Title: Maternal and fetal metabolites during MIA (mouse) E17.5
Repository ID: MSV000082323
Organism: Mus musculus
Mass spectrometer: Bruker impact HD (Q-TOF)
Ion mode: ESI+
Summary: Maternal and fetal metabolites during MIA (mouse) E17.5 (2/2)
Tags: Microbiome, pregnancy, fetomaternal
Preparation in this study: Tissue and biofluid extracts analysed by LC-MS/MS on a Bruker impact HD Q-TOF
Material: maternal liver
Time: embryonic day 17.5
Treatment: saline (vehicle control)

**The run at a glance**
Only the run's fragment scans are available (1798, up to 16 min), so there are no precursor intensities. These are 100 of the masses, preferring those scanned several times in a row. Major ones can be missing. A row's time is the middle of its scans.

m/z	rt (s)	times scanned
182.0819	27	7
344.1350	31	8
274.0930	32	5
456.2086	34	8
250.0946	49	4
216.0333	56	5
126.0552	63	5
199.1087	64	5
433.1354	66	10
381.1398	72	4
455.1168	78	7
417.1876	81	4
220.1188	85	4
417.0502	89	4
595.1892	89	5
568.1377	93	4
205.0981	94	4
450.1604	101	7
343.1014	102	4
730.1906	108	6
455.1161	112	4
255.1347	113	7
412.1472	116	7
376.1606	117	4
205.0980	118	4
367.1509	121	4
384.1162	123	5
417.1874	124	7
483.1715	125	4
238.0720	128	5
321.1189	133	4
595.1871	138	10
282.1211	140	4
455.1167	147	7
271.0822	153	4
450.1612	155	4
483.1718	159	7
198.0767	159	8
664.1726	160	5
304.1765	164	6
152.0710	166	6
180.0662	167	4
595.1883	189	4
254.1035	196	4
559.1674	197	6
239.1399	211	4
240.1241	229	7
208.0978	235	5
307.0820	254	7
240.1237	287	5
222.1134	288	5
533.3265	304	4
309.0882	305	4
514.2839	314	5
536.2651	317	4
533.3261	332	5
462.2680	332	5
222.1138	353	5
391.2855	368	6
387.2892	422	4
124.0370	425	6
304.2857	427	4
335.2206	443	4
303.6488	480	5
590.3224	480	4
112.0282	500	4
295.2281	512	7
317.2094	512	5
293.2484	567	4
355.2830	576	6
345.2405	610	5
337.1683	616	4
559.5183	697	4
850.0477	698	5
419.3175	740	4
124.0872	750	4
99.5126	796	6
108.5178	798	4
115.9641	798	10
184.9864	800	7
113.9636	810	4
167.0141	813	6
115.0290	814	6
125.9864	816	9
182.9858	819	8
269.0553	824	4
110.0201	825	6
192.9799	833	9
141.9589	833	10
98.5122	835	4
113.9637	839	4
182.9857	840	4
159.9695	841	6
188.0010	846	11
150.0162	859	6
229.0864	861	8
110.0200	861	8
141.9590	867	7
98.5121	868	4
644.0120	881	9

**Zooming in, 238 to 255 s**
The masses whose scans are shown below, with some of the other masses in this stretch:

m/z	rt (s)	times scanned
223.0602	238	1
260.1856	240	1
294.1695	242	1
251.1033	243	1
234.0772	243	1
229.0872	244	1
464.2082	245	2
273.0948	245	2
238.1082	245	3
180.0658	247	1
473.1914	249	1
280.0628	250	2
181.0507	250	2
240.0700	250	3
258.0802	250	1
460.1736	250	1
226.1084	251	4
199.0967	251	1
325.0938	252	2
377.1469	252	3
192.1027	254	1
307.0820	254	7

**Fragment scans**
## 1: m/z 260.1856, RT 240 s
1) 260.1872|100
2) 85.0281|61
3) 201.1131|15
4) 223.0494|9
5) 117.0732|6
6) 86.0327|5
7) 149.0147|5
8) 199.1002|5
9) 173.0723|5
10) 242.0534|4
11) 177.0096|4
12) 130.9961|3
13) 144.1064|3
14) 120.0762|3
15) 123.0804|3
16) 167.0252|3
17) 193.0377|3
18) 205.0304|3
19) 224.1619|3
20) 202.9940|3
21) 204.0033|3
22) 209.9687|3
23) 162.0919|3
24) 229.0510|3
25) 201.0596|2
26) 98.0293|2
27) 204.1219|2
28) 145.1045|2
Composition C13H26NO4+; not identified further. Likely class: Fatty Acyls.
Assigned peaks: m/z 260.1872 C13H26NO4+ precursor | m/z 201.1131 C10H17O4+ (loss of C3H9N) | m/z 162.0919 C10H12NO+ | m/z 123.0804 C8H11O+ | m/z 85.0281 C4H5O2+

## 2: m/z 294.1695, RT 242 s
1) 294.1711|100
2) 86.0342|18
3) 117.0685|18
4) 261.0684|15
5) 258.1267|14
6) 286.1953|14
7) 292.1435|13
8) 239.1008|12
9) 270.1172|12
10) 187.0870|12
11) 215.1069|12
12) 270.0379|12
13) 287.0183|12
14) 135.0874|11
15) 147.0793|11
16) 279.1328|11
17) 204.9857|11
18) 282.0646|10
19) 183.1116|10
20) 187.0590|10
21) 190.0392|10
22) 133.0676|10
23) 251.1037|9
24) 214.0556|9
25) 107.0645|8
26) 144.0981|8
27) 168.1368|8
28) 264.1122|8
Tentative composition C16H24NO4+. This scan alone may not settle the call.

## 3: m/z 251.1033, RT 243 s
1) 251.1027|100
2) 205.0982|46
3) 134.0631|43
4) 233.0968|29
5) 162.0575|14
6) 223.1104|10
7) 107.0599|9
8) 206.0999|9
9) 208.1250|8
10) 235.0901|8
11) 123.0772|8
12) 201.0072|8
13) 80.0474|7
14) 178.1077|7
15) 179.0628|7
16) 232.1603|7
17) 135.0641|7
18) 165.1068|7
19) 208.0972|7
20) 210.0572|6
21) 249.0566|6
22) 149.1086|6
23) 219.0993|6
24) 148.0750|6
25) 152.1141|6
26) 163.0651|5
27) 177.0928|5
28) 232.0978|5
Composition C12H15N2O4+; not identified further.

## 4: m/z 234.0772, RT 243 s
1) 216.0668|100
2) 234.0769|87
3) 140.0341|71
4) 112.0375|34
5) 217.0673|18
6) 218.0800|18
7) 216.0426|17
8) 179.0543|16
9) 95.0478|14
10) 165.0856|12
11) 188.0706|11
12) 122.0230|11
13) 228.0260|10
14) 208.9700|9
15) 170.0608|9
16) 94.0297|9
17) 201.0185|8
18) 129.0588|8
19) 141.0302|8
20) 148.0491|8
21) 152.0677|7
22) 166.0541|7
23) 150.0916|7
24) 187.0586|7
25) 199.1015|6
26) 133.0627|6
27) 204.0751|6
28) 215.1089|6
Likely formula C12H11NO4 ([M+H]+, ion C12H12NO4+).
Assigned peaks: m/z 234.0769 C12H12NO4+ precursor | m/z 216.0668 C12H10NO3+ (loss of H2O) | m/z 216.0426 C12H8O4+• | m/z 188.0706 C11H10NO2+ (loss of CH2O2) | m/z 170.0608 C11H8NO+ (loss of CH2O2 + H2O) | m/z 150.0916 C9H12NO+ (loss of C3O3) | m/z 140.0341 C6H6NO3+ (loss of C6H6O) | m/z 122.0230 C6H4NO2+ | m/z 94.0297 C5H4NO+

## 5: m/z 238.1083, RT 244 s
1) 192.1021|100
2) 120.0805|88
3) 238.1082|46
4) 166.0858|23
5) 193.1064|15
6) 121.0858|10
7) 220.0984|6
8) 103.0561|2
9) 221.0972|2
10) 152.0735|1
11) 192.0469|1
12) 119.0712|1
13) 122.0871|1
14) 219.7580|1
Tentatively N-lactoyl-phenylalanine, CC(O)C(=O)NC(Cc1ccccc1)C(=O)O (C12H15NO4, [M+H]+). Likely class: Carboxylic acids and derivatives.
Assigned peaks: m/z 238.1082 C12H16NO4+ precursor | m/z 220.0984 C12H14NO3+ (loss of H2O) | m/z 192.1021 C11H14NO2+ (loss of CH2O2) | m/z 166.0858 C9H12NO2+ (loss of C3H4O2) | m/z 120.0805 C8H10N+
Ranked candidates for C12H15NO4 [M+H]+: N-lactoyl-phenylalanine, CC(O)C(=O)NC(Cc1ccccc1)C(=O)O, p=0.61 | 3-hydroxypropionyl phenylalanine, O=C(CCO)NC(Cc1ccccc1)C(=O)O, p=0.07 | other, p=0.32

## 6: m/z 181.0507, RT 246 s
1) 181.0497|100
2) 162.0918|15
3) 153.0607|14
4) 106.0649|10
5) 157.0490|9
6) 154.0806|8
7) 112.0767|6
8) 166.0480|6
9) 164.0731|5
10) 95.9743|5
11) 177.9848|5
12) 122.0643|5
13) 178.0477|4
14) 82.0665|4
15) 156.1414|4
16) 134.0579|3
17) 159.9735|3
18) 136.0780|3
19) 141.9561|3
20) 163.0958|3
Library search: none. No confident formula. Small ions: 106.0649 C7H8N+.

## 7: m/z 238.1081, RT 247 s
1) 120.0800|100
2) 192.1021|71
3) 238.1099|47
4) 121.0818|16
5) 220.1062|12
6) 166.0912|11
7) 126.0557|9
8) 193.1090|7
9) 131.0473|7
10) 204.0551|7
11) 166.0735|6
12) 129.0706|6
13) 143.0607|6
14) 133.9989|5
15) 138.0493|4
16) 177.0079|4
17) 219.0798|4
Composition C12H16NO4+; not identified further. Another ion of the same compound would help confirm this.

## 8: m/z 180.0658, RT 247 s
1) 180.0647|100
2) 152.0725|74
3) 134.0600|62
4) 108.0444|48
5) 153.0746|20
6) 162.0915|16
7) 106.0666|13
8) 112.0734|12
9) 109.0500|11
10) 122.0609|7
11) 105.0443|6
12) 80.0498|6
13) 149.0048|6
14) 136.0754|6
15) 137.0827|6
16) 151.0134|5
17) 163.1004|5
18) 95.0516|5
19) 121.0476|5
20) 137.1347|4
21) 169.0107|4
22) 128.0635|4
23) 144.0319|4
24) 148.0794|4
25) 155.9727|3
Composition C9H10NO3+; not identified further. May be an in-source fragment.

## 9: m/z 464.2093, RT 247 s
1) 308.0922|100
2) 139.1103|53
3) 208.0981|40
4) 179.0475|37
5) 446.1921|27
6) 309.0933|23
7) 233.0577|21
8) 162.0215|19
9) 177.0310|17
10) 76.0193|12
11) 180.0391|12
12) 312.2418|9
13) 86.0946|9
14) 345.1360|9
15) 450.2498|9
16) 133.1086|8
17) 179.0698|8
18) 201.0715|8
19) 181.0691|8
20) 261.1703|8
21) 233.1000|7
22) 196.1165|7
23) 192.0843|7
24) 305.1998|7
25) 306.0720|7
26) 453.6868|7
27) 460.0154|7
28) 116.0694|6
Tentatively 4-hydroxynonenal glutathione, CCCCCC(O)C(CC=O)SCC(NC(=O)CCC(N)C(=O)O)C(=O)NCC(=O)O or a related isomer (C19H33N3O8S, [M+H]+). This scan alone may not settle the call.
Assigned peaks: m/z 308.0922 C10H18N3O6S+ | m/z 261.1703 C13H25O5+ | m/z 233.1000 C14H17OS+ | m/z 208.0981 C11H14NO3+ | m/z 201.0715 C4H13N2O7+ | m/z 196.1165 C11H18NS+ | m/z 192.0843 C11H14NS+ | m/z 181.0691 C10H13OS+ | m/z 179.0698 C10H11O3+
Ranked candidates for C19H33N3O8S [M+H]+: 4-hydroxynonenal glutathione, CCCCCC(O)C(CC=O)SCC(NC(=O)CCC(N)C(=O)O)C(=O)NCC(=O)O, p=0.32 | GSHNA, CCCCCC1OC(O)CC1SCC(NC(=O)CCC(N)C(=O)O)C(=O)NCC(=O)O, p=0.13 | other, p=0.55

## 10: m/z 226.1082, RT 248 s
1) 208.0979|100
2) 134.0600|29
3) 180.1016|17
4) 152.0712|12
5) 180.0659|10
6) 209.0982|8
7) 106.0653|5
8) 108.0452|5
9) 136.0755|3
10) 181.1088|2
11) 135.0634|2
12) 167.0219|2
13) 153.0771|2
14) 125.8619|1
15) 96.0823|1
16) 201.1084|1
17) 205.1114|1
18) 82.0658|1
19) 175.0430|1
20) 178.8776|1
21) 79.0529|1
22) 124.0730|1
Likely formula C11H15NO4 ([M+H]+, ion C11H16NO4+).
Assigned peaks: m/z 208.0979 C11H14NO3+ (loss of H2O) | m/z 180.1016 C10H14NO2+ (loss of CH2O2) | m/z 180.0659 C9H10NO3+ (loss of C2H6O) | m/z 152.0712 C8H10NO2+ (loss of C3H6O2) | m/z 134.0600 C8H8NO+ (loss of C3H8O3) | m/z 108.0452 C6H6NO+ | m/z 106.0653 C7H8N+
Ranked candidates for C11H15NO4 [M+H]+: CCOC(=O)C(C)n1c(C=O)ccc1CO (in silico), p=0.15 | other, p=0.85

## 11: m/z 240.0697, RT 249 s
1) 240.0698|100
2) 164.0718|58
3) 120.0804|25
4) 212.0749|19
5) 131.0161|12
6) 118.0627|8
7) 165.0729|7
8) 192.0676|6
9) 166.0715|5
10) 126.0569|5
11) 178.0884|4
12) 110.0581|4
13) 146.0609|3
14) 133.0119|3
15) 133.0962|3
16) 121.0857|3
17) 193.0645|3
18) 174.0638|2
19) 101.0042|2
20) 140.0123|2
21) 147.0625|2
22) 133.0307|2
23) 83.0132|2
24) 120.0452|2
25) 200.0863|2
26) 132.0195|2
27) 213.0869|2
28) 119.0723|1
Tentative composition C11H14NO3S+. Another ion of the same compound would help confirm this.
Assigned peaks: m/z 240.0698 C11H14NO3S+ precursor | m/z 212.0749 C10H14NO2S+ (loss of CO) | m/z 164.0718 C9H10NO2+ (loss of C2H4OS) | m/z 146.0609 C9H8NO+ (loss of C2H6O2S) | m/z 131.0161 C5H7O2S+ | m/z 120.0804 C8H10N+

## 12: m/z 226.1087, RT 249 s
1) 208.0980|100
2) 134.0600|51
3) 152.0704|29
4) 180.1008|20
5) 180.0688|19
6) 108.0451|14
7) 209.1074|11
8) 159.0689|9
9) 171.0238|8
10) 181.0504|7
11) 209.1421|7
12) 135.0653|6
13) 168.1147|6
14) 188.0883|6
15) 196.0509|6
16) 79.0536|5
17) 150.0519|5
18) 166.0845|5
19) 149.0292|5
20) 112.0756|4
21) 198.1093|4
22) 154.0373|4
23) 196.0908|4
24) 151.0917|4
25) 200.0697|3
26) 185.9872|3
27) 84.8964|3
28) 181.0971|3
Likely formula C11H15NO4 ([M+H]+, ion C11H16NO4+).
Assigned peaks: m/z 208.0980 C11H14NO3+ (loss of H2O) | m/z 181.0504 C9H9O4+ (loss of C2H7N) | m/z 152.0704 C8H10NO2+ (loss of C3H6O2) | m/z 134.0600 C8H8NO+ (loss of C3H8O3) | m/z 112.0756 C6H10NO+ | m/z 108.0451 C6H6NO+ | m/z 79.0536 C6H7+
Ranked candidates for C11H15NO4 [M+H]+: CCOC(=O)C(C)n1c(C=O)ccc1CO (in silico), p=0.15 | other, p=0.85

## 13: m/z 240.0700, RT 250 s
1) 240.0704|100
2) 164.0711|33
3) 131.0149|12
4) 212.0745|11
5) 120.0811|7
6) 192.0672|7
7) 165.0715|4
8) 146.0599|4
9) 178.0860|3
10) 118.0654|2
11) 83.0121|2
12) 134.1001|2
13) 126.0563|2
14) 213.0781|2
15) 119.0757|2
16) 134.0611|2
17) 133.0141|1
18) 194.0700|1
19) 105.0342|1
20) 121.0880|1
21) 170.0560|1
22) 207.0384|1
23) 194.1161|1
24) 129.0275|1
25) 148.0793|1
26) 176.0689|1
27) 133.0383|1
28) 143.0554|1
Tentative composition C11H14NO3S+.
Assigned peaks: m/z 240.0704 C11H14NO3S+ precursor | m/z 212.0745 C10H14NO2S+ (loss of CO) | m/z 178.0860 C10H12NO2+ (loss of CH2OS) | m/z 164.0711 C9H10NO2+ (loss of C2H4OS) | m/z 146.0599 C9H8NO+ (loss of C2H6O2S) | m/z 134.0611 C8H8NO+ | m/z 120.0811 C8H10N+ | m/z 118.0654 C8H8N+ | m/z 83.0121 C4H3O2+
Ranked candidates for C11H13NO3S [M+H]+: CSCCC1C(=O)OCc2ccc(C=O)n21, p=0.10 | other, p=0.90

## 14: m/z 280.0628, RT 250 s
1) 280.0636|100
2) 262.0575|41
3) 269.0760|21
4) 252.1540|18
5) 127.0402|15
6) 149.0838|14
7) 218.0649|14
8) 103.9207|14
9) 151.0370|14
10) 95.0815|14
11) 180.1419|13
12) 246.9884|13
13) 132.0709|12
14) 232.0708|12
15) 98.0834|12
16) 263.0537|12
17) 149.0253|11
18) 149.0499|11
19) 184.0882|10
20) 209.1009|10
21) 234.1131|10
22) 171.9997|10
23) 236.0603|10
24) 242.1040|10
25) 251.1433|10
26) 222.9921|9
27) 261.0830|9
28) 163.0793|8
Tentative composition C11H15NNaO4S+. Another ion of the same compound would help confirm this.

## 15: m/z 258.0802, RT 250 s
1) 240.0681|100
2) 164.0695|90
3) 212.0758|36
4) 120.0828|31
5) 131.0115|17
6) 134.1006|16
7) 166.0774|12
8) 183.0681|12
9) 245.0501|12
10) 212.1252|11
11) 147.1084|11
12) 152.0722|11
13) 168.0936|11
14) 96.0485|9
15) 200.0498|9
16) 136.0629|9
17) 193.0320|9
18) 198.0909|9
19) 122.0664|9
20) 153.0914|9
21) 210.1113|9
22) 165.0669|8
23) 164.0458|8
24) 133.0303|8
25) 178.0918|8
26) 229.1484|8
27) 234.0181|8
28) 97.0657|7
Likely formula C11H15NO4S ([M+H]+, ion C11H16NO4S+).

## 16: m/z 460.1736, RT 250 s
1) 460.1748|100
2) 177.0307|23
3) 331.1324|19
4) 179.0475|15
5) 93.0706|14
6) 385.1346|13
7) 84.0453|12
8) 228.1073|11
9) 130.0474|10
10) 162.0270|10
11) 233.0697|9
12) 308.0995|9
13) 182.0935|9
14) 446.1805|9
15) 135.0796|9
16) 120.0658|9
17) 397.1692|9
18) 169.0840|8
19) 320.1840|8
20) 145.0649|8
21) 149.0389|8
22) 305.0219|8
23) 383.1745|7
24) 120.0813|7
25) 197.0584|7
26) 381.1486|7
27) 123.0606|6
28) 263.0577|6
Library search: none. No confident formula. Small ions: 120.0813 C8H10N+, 120.0658 C4H10NO3+, 93.0706 C7H9+, 84.0453 C4H6NO+.

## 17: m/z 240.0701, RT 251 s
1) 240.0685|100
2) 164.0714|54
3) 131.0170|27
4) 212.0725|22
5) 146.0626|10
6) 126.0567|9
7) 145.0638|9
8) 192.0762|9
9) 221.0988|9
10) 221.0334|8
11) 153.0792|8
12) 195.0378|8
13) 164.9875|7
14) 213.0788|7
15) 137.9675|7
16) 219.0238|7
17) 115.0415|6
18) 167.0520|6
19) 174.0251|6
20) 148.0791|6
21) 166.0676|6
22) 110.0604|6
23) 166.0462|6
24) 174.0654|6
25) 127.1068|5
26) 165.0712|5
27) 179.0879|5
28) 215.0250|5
Comes out with scan 15, and the two masses fit one molecule, C11H15NO4S, as [M+H]+ there and [M+H-H2O]+ here. That would make the ion C11H14NO3S+.

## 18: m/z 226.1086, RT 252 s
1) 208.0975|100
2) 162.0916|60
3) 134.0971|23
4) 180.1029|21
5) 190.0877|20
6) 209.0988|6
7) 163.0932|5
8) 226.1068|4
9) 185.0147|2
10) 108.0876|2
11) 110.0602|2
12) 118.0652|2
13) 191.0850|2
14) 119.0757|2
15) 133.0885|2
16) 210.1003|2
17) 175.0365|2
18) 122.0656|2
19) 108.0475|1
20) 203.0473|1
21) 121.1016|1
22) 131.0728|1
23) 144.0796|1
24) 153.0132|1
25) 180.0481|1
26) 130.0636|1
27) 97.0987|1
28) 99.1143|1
Likely formula C11H15NO4 ([M+H]+, ion C11H16NO4+).
Assigned peaks: m/z 226.1068 C11H16NO4+ precursor | m/z 208.0975 C11H14NO3+ (loss of H2O) | m/z 180.1029 C10H14NO2+ (loss of CH2O2) | m/z 162.0916 C10H12NO+ (loss of CH2O2 + H2O) | m/z 134.0971 C9H12N+ (loss of C2H4O4)

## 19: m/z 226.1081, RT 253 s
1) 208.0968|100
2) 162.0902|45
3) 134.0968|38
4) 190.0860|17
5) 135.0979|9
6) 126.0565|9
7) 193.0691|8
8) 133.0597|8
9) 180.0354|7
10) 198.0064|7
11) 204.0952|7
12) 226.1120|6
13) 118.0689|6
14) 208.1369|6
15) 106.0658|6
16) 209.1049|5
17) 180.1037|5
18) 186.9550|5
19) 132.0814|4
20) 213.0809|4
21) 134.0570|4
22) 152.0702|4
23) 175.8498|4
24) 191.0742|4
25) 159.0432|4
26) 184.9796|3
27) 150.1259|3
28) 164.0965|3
Likely formula C11H15NO4 ([M+H]+, ion C11H16NO4+). This scan alone may not settle the call.
Assigned peaks: m/z 208.0968 C11H14NO3+ (loss of H2O) | m/z 190.0860 C11H12NO2+ (loss of 2 H2O) | m/z 134.0968 C9H12N+ (loss of C2H4O4) | m/z 132.0814 C9H10N+ (loss of C2H6O4) | m/z 106.0658 C7H8N+
Ranked candidates for C11H15NO4 [M+H]+: CCOC(=O)C(C)n1c(C=O)ccc1CO (in silico), p=0.14 | other, p=0.86

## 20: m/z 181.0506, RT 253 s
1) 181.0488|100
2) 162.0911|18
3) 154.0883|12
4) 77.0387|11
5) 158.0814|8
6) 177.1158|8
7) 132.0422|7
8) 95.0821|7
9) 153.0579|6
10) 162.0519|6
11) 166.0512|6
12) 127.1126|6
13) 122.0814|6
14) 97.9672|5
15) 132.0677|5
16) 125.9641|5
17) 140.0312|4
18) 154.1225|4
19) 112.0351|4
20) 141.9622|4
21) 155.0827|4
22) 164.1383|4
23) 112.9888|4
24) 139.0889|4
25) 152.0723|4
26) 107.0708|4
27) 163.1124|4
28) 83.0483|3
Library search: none. No confident formula. Neutral losses: C5H8 to 112.9888. Small ions: 107.0708 C4H11O3+, 77.0387 C6H5+.

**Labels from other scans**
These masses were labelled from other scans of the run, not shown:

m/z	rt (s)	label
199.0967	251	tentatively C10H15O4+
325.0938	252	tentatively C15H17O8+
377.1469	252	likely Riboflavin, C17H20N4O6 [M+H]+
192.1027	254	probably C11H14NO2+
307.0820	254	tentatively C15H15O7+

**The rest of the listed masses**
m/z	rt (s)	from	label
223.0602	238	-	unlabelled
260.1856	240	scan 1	C13H26NO4+
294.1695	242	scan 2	tentatively C16H24NO4+
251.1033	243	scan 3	probably C12H15N2O4+
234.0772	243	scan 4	probably C12H11NO4 [M+H]+
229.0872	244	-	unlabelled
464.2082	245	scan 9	tentatively 4-hydroxynonenal glutathione or an isomer, C19H33N3O8S [M+H]+
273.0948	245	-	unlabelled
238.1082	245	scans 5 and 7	tentatively N-lactoyl-phenylalanine, C12H15NO4 [M+H]+
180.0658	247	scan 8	probably C9H10NO3+
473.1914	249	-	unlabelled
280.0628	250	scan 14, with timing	probably [M+Na]+ of the molecule that gives 258.0802 (C11H15NO4S)
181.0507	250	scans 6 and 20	unlabelled
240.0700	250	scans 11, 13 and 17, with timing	probably [M+H-H2O]+ of the molecule that gives 258.0802 (C11H15NO4S)
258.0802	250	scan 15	probably C11H15NO4S [M+H]+
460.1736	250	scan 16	unlabelled
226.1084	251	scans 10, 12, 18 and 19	probably C11H15NO4 [M+H]+

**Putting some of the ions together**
- At 250 s, 3 masses probably come from one molecule, C11H15NO4S: 258.0802 [M+H]+, 280.0628 [M+Na]+ and 240.0700 [M+H-H2O]+.